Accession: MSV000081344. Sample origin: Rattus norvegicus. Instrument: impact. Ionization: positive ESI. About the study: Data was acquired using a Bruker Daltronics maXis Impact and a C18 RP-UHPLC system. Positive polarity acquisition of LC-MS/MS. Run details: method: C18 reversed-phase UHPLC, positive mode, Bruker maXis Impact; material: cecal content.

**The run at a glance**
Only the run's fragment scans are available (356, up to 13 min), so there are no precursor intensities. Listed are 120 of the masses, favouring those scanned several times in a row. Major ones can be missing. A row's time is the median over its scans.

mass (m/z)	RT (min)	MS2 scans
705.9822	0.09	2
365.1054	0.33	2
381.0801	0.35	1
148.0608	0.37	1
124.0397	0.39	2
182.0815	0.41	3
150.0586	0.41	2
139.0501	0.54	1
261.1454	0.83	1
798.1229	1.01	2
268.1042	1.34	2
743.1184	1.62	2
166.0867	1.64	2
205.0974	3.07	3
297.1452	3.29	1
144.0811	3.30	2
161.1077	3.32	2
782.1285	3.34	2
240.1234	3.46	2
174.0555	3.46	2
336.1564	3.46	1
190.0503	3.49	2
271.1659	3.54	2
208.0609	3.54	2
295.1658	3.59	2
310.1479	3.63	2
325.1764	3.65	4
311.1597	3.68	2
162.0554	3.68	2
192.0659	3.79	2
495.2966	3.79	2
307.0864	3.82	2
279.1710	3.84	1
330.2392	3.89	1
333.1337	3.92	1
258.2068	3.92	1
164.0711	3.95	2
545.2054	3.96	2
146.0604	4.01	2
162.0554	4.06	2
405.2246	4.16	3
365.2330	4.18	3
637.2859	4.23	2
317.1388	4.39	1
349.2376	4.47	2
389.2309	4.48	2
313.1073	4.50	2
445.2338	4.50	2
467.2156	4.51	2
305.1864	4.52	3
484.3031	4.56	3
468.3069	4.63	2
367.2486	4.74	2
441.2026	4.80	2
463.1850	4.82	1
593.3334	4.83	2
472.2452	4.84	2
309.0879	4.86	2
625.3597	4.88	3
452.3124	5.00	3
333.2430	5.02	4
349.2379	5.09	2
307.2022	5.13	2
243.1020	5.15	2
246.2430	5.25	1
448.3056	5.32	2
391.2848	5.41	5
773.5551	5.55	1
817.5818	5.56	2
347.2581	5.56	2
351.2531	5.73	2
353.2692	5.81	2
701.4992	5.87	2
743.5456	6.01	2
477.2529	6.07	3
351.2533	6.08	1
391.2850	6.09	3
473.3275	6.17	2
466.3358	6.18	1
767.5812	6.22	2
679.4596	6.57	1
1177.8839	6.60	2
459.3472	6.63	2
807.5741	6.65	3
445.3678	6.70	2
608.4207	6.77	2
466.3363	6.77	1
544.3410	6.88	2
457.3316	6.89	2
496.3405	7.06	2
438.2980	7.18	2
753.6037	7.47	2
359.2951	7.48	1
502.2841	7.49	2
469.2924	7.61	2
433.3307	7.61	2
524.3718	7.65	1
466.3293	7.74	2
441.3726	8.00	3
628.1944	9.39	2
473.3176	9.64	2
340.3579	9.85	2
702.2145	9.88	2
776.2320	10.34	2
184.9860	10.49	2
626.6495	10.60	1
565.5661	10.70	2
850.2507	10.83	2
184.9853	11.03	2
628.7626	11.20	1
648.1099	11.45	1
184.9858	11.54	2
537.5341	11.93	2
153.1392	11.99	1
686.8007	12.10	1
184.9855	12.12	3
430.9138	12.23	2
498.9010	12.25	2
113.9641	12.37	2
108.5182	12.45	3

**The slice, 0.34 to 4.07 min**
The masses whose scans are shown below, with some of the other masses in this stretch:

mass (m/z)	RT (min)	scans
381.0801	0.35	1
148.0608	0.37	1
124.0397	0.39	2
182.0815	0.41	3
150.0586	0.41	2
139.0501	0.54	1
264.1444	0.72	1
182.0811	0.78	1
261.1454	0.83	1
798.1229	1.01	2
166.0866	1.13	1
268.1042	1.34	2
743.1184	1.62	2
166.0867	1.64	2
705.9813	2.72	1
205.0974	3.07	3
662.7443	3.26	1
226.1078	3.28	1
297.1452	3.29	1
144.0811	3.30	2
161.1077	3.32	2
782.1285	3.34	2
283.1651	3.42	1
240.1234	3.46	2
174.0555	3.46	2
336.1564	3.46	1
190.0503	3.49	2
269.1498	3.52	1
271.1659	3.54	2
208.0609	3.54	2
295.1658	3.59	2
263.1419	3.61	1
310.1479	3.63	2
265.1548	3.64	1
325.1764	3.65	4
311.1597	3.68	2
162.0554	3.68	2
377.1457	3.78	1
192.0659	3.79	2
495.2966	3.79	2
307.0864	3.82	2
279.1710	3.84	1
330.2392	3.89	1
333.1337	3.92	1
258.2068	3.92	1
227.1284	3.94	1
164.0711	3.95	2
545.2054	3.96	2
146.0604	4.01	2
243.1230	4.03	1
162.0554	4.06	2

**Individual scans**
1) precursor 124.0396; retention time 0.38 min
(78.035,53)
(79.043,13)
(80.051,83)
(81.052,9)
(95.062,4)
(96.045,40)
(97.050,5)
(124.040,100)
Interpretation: Ion formula C6H6NO2+; adduct and structure open. This scan alone may not settle the call.

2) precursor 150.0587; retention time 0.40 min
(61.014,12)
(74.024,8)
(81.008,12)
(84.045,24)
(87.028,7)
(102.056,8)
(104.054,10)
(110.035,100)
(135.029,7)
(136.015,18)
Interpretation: Best ion formula, uncertain: C5H12NO2S+. Some main peaks are unassigned, so the spectrum may be mixed.

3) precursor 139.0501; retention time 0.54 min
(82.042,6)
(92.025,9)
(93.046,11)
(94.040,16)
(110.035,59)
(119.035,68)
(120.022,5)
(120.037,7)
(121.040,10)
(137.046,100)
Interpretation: Ion formula C6H7N2O2+; adduct and structure open. This scan alone may not settle the call. Some main peaks are unassigned, so the spectrum may be mixed.

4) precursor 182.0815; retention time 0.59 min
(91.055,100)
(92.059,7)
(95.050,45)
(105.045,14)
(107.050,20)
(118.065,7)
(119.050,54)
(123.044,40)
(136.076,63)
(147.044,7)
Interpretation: C9H11NO3, seen as [M+H]+. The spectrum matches Tyrosine, NC(Cc1ccc(O)cc1)C(=O)O (MSI level 2). Class: Organic acids and derivatives > Carboxylic acids and derivatives.
Fragment ions: m/z 91.055 C7H7+ benzyl/tropylium; m/z 95.050 C6H7O+ from *c1ccc(O)cc1; m/z 107.050 C7H7O+ hydroxybenzyl; m/z 118.065 C8H8N+ (loss of CH2O2 + H2O); m/z 119.050 C8H7O+ (loss of CH5NO2); m/z 123.044 C7H7O2+ (loss of C2H5NO); m/z 136.076 C8H10NO+ tyrosine immonium; m/z 147.044 C9H7O2+ (loss of H2O + NH3)

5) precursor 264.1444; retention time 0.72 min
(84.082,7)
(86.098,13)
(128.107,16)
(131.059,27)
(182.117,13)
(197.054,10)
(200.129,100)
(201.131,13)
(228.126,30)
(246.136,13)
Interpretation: Ion C11H22NO6+, likely [M+H]+ of C11H21NO6; structure open. Likely class: Carboxylic acids and derivatives.
Structure candidates for C11H21NO6 [M+H]+, most likely first: CC(C)CC(NCC(=O)C(O)C(O)CO)C(=O)O (0.19); CC(C)CC(NCC1(O)OCC(O)C1O)C(=O)O (in silico) (0.16); none of these (0.65)
Fragment ions: m/z 84.082 C5H10N+ (loss of C6H12O6); m/z 128.107 C7H14NO+ (loss of C4H8O5); m/z 182.117 C10H16NO2+; m/z 200.129 C10H18NO3+ (loss of CH2O2 + H2O)

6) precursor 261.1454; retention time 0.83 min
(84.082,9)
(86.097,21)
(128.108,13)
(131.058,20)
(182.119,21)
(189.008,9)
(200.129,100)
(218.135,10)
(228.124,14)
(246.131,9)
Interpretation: Best ion formula, uncertain: C11H21N2O5+.
Fragment ions: m/z 86.097 C5H12N+ (loss of C6H9NO5); m/z 200.129 C10H18NO3+ (loss of CH3NO2)

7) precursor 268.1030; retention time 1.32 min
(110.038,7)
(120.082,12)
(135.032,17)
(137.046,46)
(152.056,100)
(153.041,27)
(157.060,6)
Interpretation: Ion C10H14N5O4+, likely [M+H]+ of C10H13N5O4; structure open.
Fragment ions: m/z 135.032 C7H5NO2+•; m/z 137.046 C5H5N4O+ (loss of C5H9NO3); m/z 152.056 C5H6N5O+ (loss of C5H8O3); m/z 153.041 C5H5N4O2+ (loss of C5H9NO2); m/z 157.060 C6H9N2O3+ (loss of C4H5N3O)

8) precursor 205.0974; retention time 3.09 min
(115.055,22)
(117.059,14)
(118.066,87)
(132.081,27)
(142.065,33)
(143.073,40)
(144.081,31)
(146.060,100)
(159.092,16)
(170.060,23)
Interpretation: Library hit: Tryptophan; C11H12N2O2; [M+H]+; NC(Cc1c[nH]c2ccccc12)C(=O)O. Isomers are not excluded.
Fragment ions: m/z 115.055 C9H7+ (loss of C2H6N2O2); m/z 118.066 C8H8N+ from *c1c[nH]c2ccccc12; m/z 132.081 C9H10N+ from *Cc1c[nH]c2ccccc12; m/z 142.065 C10H8N+ (loss of CH5NO2); m/z 143.073 C10H9N+•; m/z 144.081 C10H10N+ (loss of CH3NO2); m/z 146.060 C9H8NO+ (loss of C2H5NO); m/z 159.092 C10H11N2+ tryptophan immonium; m/z 170.060 C11H8NO+ (loss of H2O + NH3)

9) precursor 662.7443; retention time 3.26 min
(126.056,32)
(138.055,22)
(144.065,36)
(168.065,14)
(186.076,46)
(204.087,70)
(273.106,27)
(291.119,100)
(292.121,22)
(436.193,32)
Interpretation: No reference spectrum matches. Formula: undetermined. By mass alone: 126.056 C6H8NO2+.

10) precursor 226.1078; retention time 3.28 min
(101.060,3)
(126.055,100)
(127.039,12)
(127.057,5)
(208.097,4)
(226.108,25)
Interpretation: Ion C11H16NO4+, likely [M+H]+ of C11H15NO4; structure open.
Structure candidates for C11H15NO4 [M+H]+, most likely first: 5-(3-hydroxy-2-methyl-4-oxo-1-pyridinyl)pentanoic acid, Cc1c(O)c(=O)ccn1CCCCC(=O)O (0.22); none of these (0.78)
Fragment ions: m/z 126.055 C6H8NO2+ (loss of C5H8O2); m/z 127.039 C6H7O3+ (loss of C5H9NO); m/z 208.097 C11H14NO3+ (loss of H2O); m/z 226.108 precursor

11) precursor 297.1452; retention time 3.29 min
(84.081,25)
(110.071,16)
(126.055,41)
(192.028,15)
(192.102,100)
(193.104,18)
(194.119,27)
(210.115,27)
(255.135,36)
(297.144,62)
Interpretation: Ion C14H21N2O5+, likely [M+H]+ of C14H20N2O5; structure open.
Structure candidates for C14H20N2O5 [M+H]+, most likely first: CC(=O)NC(CCCCn1cc(O)c(=O)cc1C)C(=O)O (in silico) (0.07); CC(=O)NC(CCCCn1ccc(=O)c(O)c1C)C(=O)O (in silico) (0.05); CC(=O)NC(CCCCNCC(=O)c1ccco1)C(=O)O (in silico) (0.04); none of these (0.84)
Fragment ions: m/z 84.081 C5H10N+; m/z 126.055 C6H8NO2+ (loss of C8H13NO3); m/z 192.102 C11H14NO2+ (loss of C3H7NO3); m/z 255.135 C12H19N2O4+ (loss of C2H2O); m/z 297.144 precursor

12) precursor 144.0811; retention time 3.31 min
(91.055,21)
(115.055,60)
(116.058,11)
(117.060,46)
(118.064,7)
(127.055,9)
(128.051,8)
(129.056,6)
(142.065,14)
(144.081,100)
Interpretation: Ion formula C10H10N+; adduct and structure open.
Fragment ions: m/z 91.055 C7H7+ (loss of C3H3N); m/z 115.055 C9H7+ (loss of CH3N); m/z 127.055 C10H7+ (loss of NH3); m/z 144.081 precursor

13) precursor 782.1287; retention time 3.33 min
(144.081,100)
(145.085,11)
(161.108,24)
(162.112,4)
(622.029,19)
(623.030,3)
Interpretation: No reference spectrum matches. Formula: undetermined. By mass alone: 161.108 C10H13N2+, 144.081 C10H10N+.

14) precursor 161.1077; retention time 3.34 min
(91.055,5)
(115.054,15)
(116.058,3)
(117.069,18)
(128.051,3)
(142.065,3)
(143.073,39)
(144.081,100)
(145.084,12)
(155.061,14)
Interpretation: Likely Tryptamine, NCCc1c[nH]c2ccccc12 (C10H12N2, [M+H]+). Likely class: Indoles and derivatives.
Structure candidates for C10H12N2 [M+H]+, most likely first: Tryptamine, NCCc1c[nH]c2ccccc12 (0.83); none of these (0.17)
Fragment ions: m/z 91.055 C7H7+ (loss of C3H6N2); m/z 115.054 C9H7+ (loss of CH6N2); m/z 143.073 C10H9N+•; m/z 144.081 C10H10N+ (loss of NH3)

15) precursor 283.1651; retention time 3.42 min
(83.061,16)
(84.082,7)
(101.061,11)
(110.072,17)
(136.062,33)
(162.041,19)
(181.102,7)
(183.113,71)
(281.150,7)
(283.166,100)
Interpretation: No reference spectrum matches. Formula: undetermined. By mass alone: 136.062 C5H6N5+, 83.061 C4H7N2+.

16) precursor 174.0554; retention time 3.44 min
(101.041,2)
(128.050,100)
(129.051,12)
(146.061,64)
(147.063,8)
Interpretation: Ion formula C10H8NO2+; adduct and structure open. Likely class: Indoles and derivatives.
Fragment ions: m/z 128.050 C9H6N+ (loss of CH2O2); m/z 146.061 C9H8NO+ (loss of CO)

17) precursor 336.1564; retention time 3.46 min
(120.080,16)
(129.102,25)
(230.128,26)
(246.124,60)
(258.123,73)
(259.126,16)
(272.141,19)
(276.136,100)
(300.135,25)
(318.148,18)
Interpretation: Ion C16H22N3O5+, likely [M+H]+ of C16H21N3O5; structure open.
Fragment ions: m/z 129.102 C6H13N2O+; m/z 230.128 C13H16N3O+ (loss of C3H6O4); m/z 246.124 C13H16N3O2+ (loss of C3H6O3); m/z 258.123 C11H18N2O5+•; m/z 300.135 C16H18N3O3+ (loss of 2 H2O)

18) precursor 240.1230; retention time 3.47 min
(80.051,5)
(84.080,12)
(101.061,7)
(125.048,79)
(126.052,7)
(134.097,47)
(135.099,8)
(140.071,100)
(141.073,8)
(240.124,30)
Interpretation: Ion C12H18NO4+, likely [M+H]+ of C12H17NO4; structure open.
Fragment ions: m/z 84.080 C5H10N+ (loss of C7H8O4); m/z 125.048 C6H7NO2+•; m/z 134.097 C9H12N+ (loss of C3H6O4); m/z 140.071 C7H10NO2+ (loss of C5H8O2); m/z 240.124 precursor

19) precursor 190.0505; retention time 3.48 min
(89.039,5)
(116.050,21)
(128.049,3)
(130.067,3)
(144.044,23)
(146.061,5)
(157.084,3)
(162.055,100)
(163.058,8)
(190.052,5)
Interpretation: [M+H]+ of C10H7NO3; best candidate, uncertain: Kynurenic acid, O=C(O)c1cc(=O)c2ccccc2[nH]1. Likely class: Quinolines and derivatives.
Structure candidates for C10H7NO3 [M+H]+, most likely first: Kynurenic acid, O=C(O)c1cc(=O)c2ccccc2[nH]1 (0.65); 8-hydroxy-2-quinolinecarboxylic acid, O=C(O)c1ccc2cccc(O)c2n1 (0.05); none of these (0.30)
Fragment ions: m/z 89.039 C7H5+ (loss of C3H3NO3); m/z 116.050 C8H6N+ (loss of C2H2O3); m/z 144.044 C9H6NO+ (loss of CH2O2); m/z 146.061 C9H8NO+ (loss of CO2); m/z 162.055 C9H8NO2+ (loss of CO); m/z 190.052 precursor

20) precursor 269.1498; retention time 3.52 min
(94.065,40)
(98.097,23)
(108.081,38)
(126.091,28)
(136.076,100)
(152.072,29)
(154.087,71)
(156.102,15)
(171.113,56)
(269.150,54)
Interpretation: Best ion formula, uncertain: C13H21N2O4+. This scan alone may not settle the call.
Fragment ions: m/z 94.065 C6H8N+ (loss of C7H13NO4); m/z 98.097 C6H12N+ (loss of C7H9NO4); m/z 108.081 C7H10N+ (loss of C6H11NO4); m/z 126.091 C7H12NO+ (loss of C6H9NO3); m/z 136.076 C8H10NO+ (loss of C5H11NO3); m/z 152.072 C8H10NO2+ (loss of C5H11NO2); m/z 154.087 C8H12NO2+ (loss of C5H9NO2); m/z 156.102 C8H14NO2+ (loss of C5H7NO2); m/z 171.113 C8H15N2O2+ (loss of C5H6O2); m/z 269.150 precursor

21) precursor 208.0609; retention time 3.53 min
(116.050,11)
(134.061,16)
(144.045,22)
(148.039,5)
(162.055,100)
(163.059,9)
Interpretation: Ion C10H10NO4+, likely [M+H]+ of C10H9NO4; structure open. Likely class: Indoles and derivatives.
Structure candidates for C10H9NO4 [M+H]+, most likely first: 2-(7-hydroxy-2-oxo-1,3-dihydroindol-3-yl)acetic acid, O=C(O)CC1C(=O)Nc2c(O)cccc21 (0.14); 2-(6-hydroxy-2-oxo-1,3-dihydroindol-3-yl)acetic acid, O=C(O)CC1C(=O)Nc2cc(O)ccc21 (0.05); 2-(5-hydroxy-2-oxo-1,3-dihydroindol-3-yl)acetic acid, O=C(O)CC1C(=O)Nc2ccc(O)cc21 (in silico) (0.03); none of these (0.78)
Fragment ions: m/z 116.050 C8H6N+ (loss of C2H4O4); m/z 134.061 C8H8NO+ (loss of C2H2O3); m/z 144.045 C9H6NO+ (loss of CH2O2 + H2O); m/z 148.039 C8H6NO2+ (loss of C2H4O2); m/z 162.055 C9H8NO2+ (loss of CH2O2)

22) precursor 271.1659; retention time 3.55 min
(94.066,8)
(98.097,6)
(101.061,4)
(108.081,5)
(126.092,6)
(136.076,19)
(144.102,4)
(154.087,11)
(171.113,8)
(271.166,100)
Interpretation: Ion C13H23N2O4+, likely [M+H]+ of C13H22N2O4; structure open.
Structure candidates for C13H22N2O4 [M+H]+, most likely first: O=C(O)CCCCN=CCC=NCCCCC(=O)O (in silico) (0.10); none of these (0.90)
Fragment ions: m/z 94.066 C6H8N+ (loss of C7H15NO4); m/z 98.097 C6H12N+ (loss of C7H11NO4); m/z 108.081 C7H10N+ (loss of C6H13NO4); m/z 126.092 C7H12NO+ (loss of C6H11NO3); m/z 136.076 C8H10NO+ (loss of C5H13NO3); m/z 144.102 C7H14NO2+ (loss of C6H9NO2); m/z 154.087 C8H12NO2+ (loss of C5H11NO2); m/z 171.113 C8H15N2O2+ (loss of C5H8O2); m/z 271.166 precursor

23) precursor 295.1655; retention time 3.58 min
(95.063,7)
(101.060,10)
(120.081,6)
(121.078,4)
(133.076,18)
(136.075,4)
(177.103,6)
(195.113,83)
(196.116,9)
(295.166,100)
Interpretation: Best ion formula, uncertain: C15H23N2O4+.
Fragment ions: m/z 101.060 C5H9O2+ (loss of C10H14N2O2); m/z 120.081 C8H10N+ (loss of C7H13NO4); m/z 133.076 C8H9N2+ (loss of C7H14O4); m/z 177.103 C10H13N2O+ (loss of C5H10O3); m/z 195.113 C10H15N2O2+ (loss of C5H8O2); m/z 295.166 precursor

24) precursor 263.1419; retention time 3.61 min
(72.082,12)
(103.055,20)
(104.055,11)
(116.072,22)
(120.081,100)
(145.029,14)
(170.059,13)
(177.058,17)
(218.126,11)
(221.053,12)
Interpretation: Ion C11H23N2O3S+, likely [M+H]+ of C11H22N2O3S; structure open. Likely class: Carboxylic acids and derivatives. This scan alone may not settle the call.
Fragment ions: m/z 103.055 C8H7+; m/z 116.072 C5H10NO2+ (loss of C6H13NOS); m/z 120.081 C8H10N+; m/z 177.058 C7H13O3S+ (loss of C4H10N2)

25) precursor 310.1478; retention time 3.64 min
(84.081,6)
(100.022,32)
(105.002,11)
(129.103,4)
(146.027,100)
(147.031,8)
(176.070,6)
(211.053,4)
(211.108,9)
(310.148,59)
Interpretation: Ion C16H24NO3S+, likely [M+H]+ of C16H23NO3S; structure open. This scan alone may not settle the call.
Structure candidates for C16H23NO3S [M+H]+, most likely first: CCC(C)(C)c1ccc(OCC2NC(C(=O)O)CS2)cc1 (0.21); Cc1ccc(C(C)(C)C)c(OCC2NC(C(=O)O)CS2)c1 (0.04); none of these (0.75)
Fragment ions: m/z 84.081 C5H10N+; m/z 100.022 C4H6NS+; m/z 105.002 C3H5O2S+; m/z 146.027 C5H8NO2S+ (loss of C11H16O); m/z 176.070 C10H10NO2+ (loss of C6H14OS); m/z 310.148 precursor

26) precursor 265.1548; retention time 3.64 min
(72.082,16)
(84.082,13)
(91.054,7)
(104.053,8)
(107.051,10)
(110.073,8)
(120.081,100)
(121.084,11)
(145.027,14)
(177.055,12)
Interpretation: Tentatively Phenylalanylvaline, CC(C)C(NC(=O)C(N)Cc1ccccc1)C(=O)O or a related isomer (C14H20N2O3, [M+H]+). Likely class: Carboxylic acids and derivatives.
Structure candidates for C14H20N2O3 [M+H]+, most likely first: Phenylalanylvaline, CC(C)C(NC(=O)C(N)Cc1ccccc1)C(=O)O (0.22); none of these (0.78)
Fragment ions: m/z 91.054 C7H7+ (loss of C7H14N2O3); m/z 120.081 C8H10N+ (loss of C6H11NO3); m/z 177.055 C10H9O3+ (loss of C4H12N2)

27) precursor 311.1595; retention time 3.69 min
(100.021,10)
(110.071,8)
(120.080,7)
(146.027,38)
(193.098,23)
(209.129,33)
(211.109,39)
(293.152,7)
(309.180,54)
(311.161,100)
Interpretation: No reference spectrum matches. Formula: undetermined. By mass alone: 120.080 C8H10N+, 110.071 C5H8N3+.

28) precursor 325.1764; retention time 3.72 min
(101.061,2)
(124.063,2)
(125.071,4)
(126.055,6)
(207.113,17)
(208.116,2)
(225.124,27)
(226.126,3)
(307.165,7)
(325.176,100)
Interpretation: Ion C16H25N2O5+, likely [M+H]+ of C16H24N2O5; structure open. This scan alone may not settle the call.
Fragment ions: m/z 101.061 C5H9O2+; m/z 125.071 C6H9N2O+; m/z 126.055 C6H8NO2+ (loss of C10H17NO3); m/z 207.113 C11H15N2O2+ (loss of C5H10O3); m/z 225.124 C11H17N2O3+ (loss of C5H8O2); m/z 307.165 C16H23N2O4+ (loss of H2O); m/z 325.176 precursor

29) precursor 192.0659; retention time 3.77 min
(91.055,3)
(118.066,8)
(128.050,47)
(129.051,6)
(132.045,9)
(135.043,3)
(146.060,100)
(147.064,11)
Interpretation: Putatively (2-oxo-2,3-dihydro-1H-indol-3-yl)acetic acid (C10H9NO3, [M+H]+): O=C(O)CC1C(O)=Nc2ccccc21 The spectrum does not separate it from 2-oxo-1,2,3,4-tetrahydroquinoline-4-carboxylic acid (O=C1CC(C(=O)O)c2ccccc2N1). Compound class: Organoheterocyclic compounds / Indoles and derivatives.
Fragment ions: m/z 91.055 C7H7+ (loss of C3H3NO3); m/z 118.066 C8H8N+ (loss of C2H2O3); m/z 128.050 C9H6N+ (loss of CH2O2 + H2O); m/z 132.045 C8H6NO+ (loss of C2H4O2); m/z 146.060 C9H8NO+ (loss of CH2O2)

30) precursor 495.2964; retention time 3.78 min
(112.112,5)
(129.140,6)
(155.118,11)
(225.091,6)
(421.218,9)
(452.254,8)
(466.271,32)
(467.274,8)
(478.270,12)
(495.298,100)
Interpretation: Ion C28H39N4O4+, likely [M+H]+ of C28H38N4O4; structure open. Likely class: Macrolactams.
Structure candidates for C28H38N4O4 [M+H]+, most likely first: O=C1CC2NCCCNCCCCN(CCCN1)C(=O)CCc1ccc(O)c(c1)Oc1ccc2cc1 (in silico) (0.17); none of these (0.83)
Fragment ions: m/z 112.112 C7H14N+; m/z 129.140 C7H17N2+; m/z 155.118 C8H15N2O+; m/z 225.091 C15H13O2+; m/z 452.254 C26H34N3O4+ (loss of C2H5N); m/z 466.271 C27H36N3O4+ (loss of CH3N); m/z 478.270 C28H36N3O4+ (loss of NH3); m/z 495.298 precursor

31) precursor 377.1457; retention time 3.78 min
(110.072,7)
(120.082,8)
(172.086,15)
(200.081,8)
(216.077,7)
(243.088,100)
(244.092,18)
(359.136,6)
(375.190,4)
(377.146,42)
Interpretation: [M+H]+ of C17H20N4O6: Riboflavin, Cc1cc2nc3c(=O)[nH]c(=O)nc-3n(CC(O)C(O)C(O)CO)c2cc1C. Likely class: Pteridines and derivatives.
Structure candidates for C17H20N4O6 [M+H]+, most likely first: Riboflavin, Cc1cc2nc3c(=O)[nH]c(=O)nc-3n(CC(O)C(O)C(O)CO)c2cc1C (0.91); none of these (0.09)
Fragment ions: m/z 110.072 C5H8N3+; m/z 120.082 C8H10N+; m/z 172.086 C10H10N3+; m/z 216.077 C11H10N3O2+ (loss of C6H11NO4); m/z 243.088 C12H11N4O2+ from *n1c2nc(=O)[nH]c(=O)c-2nc2cc(C)c(C)cc21; m/z 359.136 C17H19N4O5+ (loss of H2O); m/z 377.146 precursor

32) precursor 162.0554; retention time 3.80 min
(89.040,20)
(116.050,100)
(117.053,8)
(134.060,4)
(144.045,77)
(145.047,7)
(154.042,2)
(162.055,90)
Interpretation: Ion C9H8NO2+, likely [M+H]+ of C9H7NO2; structure open.
Fragment ions: m/z 89.040 C7H5+ (loss of C2H3NO2); m/z 116.050 C8H6N+ (loss of CH2O2); m/z 134.060 C8H8NO+ (loss of CO); m/z 144.045 C9H6NO+ (loss of H2O); m/z 162.055 precursor

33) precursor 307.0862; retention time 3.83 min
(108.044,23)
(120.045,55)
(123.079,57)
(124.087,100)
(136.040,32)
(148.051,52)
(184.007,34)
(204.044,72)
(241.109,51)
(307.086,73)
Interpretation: Likely Cc1cc(C)nc(NS(=O)(=O)c2ccc(NC=O)cc2)n1 (C13H14N4O3S, [M+H]+).
Structure candidates for C13H14N4O3S [M+H]+, most likely first: Cc1cc(C)nc(NS(=O)(=O)c2ccc(NC=O)cc2)n1 (0.71); none of these (0.29)
Fragment ions: m/z 108.044 C6H6NO+ (loss of C7H9N3O2S); m/z 120.045 C7H6NO+ from *c1ccc(NC=O)cc1; m/z 123.079 C6H9N3+•; m/z 124.087 C6H10N3+ from *Nc1nc(C)cc(C)n1; m/z 136.040 C7H6NO2+ (loss of C6H9N3OS); m/z 148.051 C7H6N3O+ (loss of C6H9NO2S); m/z 184.007 C7H6NO3S+ from *S(=O)(=O)c1ccc(NC=O)cc1; m/z 204.044 C6H10N3O3S+ (loss of C7H5N); m/z 241.109 C13H13N4O+ (loss of H2O2S); m/z 307.086 precursor

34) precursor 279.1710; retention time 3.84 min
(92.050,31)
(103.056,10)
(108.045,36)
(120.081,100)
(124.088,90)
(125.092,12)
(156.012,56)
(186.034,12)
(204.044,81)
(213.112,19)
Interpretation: Tentatively H-Ile-Phe, CCC(C)C(N)C(=O)NC(Cc1ccccc1)C(=O)O or a related isomer (C15H22N2O3, [M+H]+). Likely class: Carboxylic acids and derivatives.
Structure candidates for C15H22N2O3 [M+H]+, most likely first: H-Ile-Phe, CCC(C)C(N)C(=O)NC(Cc1ccccc1)C(=O)O (0.26); H-Leu-Phe-OH, CC(C)CC(N)C(=O)NC(Cc1ccccc1)C(=O)O (0.07); none of these (0.67)
Fragment ions: m/z 92.050 C6H6N+ (loss of C9H17NO3); m/z 108.045 C6H6NO+ (loss of C9H17NO2); m/z 120.081 C8H10N+ (loss of C7H13NO3)

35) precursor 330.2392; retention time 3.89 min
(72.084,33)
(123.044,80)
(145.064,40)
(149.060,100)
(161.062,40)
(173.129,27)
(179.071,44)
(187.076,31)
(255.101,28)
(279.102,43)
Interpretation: Ion C16H32N3O4+, likely [M+H]+ of C16H31N3O4; structure open. This scan alone may not settle the call.
Structure candidates for C16H31N3O4 [M+H]+, most likely first: Val-Val-Ile, CCC(C)C(NC(=O)C(NC(=O)C(N)C(C)C)C(C)C)C(=O)O (0.27); Val-Val-Leu, CC(C)CC(NC(=O)C(NC(=O)C(N)C(C)C)C(C)C)C(=O)O (0.08); none of these (0.65)
Fragment ions: m/z 123.044 C7H7O2+; m/z 145.064 C10H9O+; m/z 149.060 C9H9O2+; m/z 173.129 C8H17N2O2+ (loss of C8H15NO2); m/z 179.071 C10H11O3+

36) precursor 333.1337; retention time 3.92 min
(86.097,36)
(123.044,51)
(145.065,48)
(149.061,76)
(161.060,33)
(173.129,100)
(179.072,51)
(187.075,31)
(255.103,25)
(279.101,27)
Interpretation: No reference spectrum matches. Formula: undetermined. Mass differences fit C6H10O4 to 187.075. By mass alone: 123.044 C7H7O2+, 86.097 C5H12N+.

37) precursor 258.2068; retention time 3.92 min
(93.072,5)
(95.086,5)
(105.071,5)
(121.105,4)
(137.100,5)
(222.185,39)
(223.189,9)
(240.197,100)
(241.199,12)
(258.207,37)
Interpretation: Ion C14H28NO3+, likely [M+H]+ of C14H27NO3; structure open.
Structure candidates for C14H27NO3 [M+H]+, most likely first: CC1NC(CCCCCCCC(=O)O)CCC1O (0.21); none of these (0.79)
Fragment ions: m/z 95.086 C7H11+ (loss of C7H17NO3); m/z 105.071 C8H9+; m/z 222.185 C14H24NO+ (loss of 2 H2O); m/z 240.197 C14H26NO2+ (loss of H2O); m/z 258.207 precursor

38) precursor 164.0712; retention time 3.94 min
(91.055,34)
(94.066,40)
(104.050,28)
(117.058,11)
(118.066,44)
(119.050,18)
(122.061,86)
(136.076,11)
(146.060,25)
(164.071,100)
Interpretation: Ion C9H10NO2+, likely [M+H]+ of C9H9NO2; structure open.
Structure candidates for C9H9NO2 [M+H]+, most likely first: O=C1CCc2cccc(O)c2N1 (0.25); 5-hydroxy-3,4-dihydro-2(1h)-quinolinone, O=C1CCc2c(O)cccc2N1 (0.11); O=C1CCc2cc(O)ccc2N1 (0.06); none of these (0.58)
Fragment ions: m/z 91.055 C7H7+ (loss of C2H3NO2); m/z 94.066 C6H8N+ (loss of C3H2O2); m/z 104.050 C7H6N+ (loss of C2H4O2); m/z 117.058 C8H7N+•; m/z 118.066 C8H8N+ (loss of CH2O2); m/z 119.050 C8H7O+ (loss of CH3NO); m/z 122.061 C7H8NO+ (loss of C2H2O); m/z 136.076 C8H10NO+ (loss of CO); m/z 146.060 C9H8NO+ (loss of H2O); m/z 164.071 precursor

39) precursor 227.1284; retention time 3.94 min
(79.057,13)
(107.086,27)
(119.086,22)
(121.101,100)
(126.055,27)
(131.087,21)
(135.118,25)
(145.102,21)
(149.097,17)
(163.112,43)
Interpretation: Ion C12H19O4+, likely [M+H]+ of C12H18O4; structure open.
Structure candidates for C12H18O4 [M+H]+, most likely first: 12-hydroxyjasmonic acid, O=C(O)CC1CCC(=O)C1CC=CCCO (0.16); 5-[4-(5-oxooxolan-2-yl)butyl]oxolan-2-one, O=C1CCC(CCCCC2CCC(=O)O2)O1 (0.10); 3-(2-oxo-1-oxaspiro[4.5]decan-4-yl)propanoic acid, O=C(O)CCC1CC(=O)OC12CCCCC2 (0.03); none of these (0.71)
Fragment ions: m/z 107.086 C8H11+ (loss of C4H8O4); m/z 119.086 C9H11+ (loss of C3H8O4); m/z 121.101 C9H13+ (loss of C3H6O4); m/z 131.087 C10H11+; m/z 135.118 C10H15+ (loss of C2H4O4); m/z 145.102 C11H13+; m/z 149.097 C10H13O+ (loss of C2H6O3); m/z 163.112 C11H15O+ (loss of CH2O2 + H2O)

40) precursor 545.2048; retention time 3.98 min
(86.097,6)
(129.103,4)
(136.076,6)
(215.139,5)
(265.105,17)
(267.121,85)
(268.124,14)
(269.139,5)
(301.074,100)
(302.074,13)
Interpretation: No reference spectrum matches. Formula: undetermined. By mass alone: 136.076 C8H10NO+, 86.097 C5H12N+.

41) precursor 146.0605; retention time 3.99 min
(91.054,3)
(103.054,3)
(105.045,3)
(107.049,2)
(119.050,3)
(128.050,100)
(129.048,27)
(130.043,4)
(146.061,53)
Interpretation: Elutes with scan 38, and the two masses fit one molecule, C9H9NO2, as [M+H]+ there and [M+H-H2O]+ here. The ion is then C9H8NO+.
Fragment ions: m/z 128.050 C9H6N+ (loss of H2O); m/z 146.061 precursor

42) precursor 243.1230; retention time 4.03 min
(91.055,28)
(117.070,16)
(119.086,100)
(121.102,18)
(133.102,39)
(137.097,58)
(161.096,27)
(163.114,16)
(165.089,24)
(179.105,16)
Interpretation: Ion C12H19O5+, likely [M+H]+ of C12H18O5; structure open.
Fragment ions: m/z 91.055 C7H7+ (loss of C5H12O5); m/z 117.070 C9H9+; m/z 119.086 C9H11+ (loss of C3H8O5); m/z 121.102 C9H13+ (loss of C3H6O5); m/z 133.102 C10H13+ (loss of C2H6O5); m/z 137.097 C9H13O+ (loss of C3H6O4); m/z 161.096 C11H13O+

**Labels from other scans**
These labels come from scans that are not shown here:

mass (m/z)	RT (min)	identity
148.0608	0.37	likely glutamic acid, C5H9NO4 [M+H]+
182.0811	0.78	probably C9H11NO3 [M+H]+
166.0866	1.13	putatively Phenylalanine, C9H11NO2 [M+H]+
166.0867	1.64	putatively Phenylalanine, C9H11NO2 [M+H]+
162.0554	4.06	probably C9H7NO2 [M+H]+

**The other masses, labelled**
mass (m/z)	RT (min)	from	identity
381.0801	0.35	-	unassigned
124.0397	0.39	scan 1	probably C6H6NO2+
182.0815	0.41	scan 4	putatively Tyrosine, C9H11NO3 [M+H]+
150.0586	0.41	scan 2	tentatively C5H12NO2S+ (the spectrum may be mixed)
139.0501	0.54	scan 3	probably C6H7N2O2+ (the spectrum may be mixed)
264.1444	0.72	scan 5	probably C11H21NO6 [M+H]+
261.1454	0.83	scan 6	tentatively C11H21N2O5+
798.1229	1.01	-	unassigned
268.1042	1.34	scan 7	probably C10H13N5O4 [M+H]+
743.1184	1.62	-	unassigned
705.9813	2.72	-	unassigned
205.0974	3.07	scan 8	putatively Tryptophan, C11H12N2O2 [M+H]+
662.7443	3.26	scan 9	unassigned
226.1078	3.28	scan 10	probably C11H15NO4 [M+H]+
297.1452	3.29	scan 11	probably C14H20N2O5 [M+H]+
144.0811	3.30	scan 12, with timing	probably [M+H-NH3]+ of the molecule that gives 161.1077 (likely Tryptamine)
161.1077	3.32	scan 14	likely Tryptamine, C10H12N2 [M+H]+
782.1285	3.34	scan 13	unassigned
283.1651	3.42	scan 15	unassigned
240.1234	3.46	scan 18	probably C12H17NO4 [M+H]+
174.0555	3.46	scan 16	C10H8NO2+
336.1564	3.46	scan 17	probably C16H21N3O5 [M+H]+
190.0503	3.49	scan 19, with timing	tentatively Kynurenic acid, C10H7NO3 [M+H]+, though it may just be [M+H-H2O]+ of the molecule that gives 208.0609 (C10H9NO4)
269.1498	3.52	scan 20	tentatively C13H21N2O4+
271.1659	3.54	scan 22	probably C13H22N2O4 [M+H]+
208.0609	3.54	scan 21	probably C10H9NO4 [M+H]+
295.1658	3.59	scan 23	tentatively C15H23N2O4+
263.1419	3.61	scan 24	probably C11H22N2O3S [M+H]+
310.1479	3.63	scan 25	probably C16H23NO3S [M+H]+
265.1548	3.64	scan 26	tentatively Phenylalanylvaline or an isomer, C14H20N2O3 [M+H]+
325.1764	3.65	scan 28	probably C16H24N2O5 [M+H]+
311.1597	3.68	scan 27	unassigned
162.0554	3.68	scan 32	probably C9H7NO2 [M+H]+
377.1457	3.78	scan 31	Riboflavin, C17H20N4O6 [M+H]+
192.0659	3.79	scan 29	putatively (2-oxo-2,3-dihydro-1H-indol-3-yl)acetic acid or an isomer, C10H9NO3 [M+H]+
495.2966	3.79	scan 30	probably C28H38N4O4 [M+H]+
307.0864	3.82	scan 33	likely Cc1cc(C)nc(NS(=O)(=O)c2ccc(NC=O)cc2)n1, C13H14N4O3S [M+H]+
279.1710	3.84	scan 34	tentatively H-Ile-Phe or an isomer, C15H22N2O3 [M+H]+
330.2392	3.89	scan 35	probably C16H31N3O4 [M+H]+
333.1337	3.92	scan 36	unassigned
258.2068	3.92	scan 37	probably C14H27NO3 [M+H]+
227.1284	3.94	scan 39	probably C12H18O4 [M+H]+
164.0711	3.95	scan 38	probably C9H9NO2 [M+H]+
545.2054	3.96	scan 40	unassigned
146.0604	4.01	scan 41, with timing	probably [M+H-H2O]+ of the molecule that gives 164.0711 (C9H9NO2)
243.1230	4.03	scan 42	probably C12H18O5 [M+H]+

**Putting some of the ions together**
- At 3.32 min, 2 masses probably come from one molecule, likely Tryptamine (C10H12N2): 161.1077 [M+H]+ and 144.0811 [M+H-NH3]+.
- At 3.95 min, 2 masses probably come from one molecule, C9H9NO2: 164.0711 [M+H]+ and 146.0604 [M+H-H2O]+.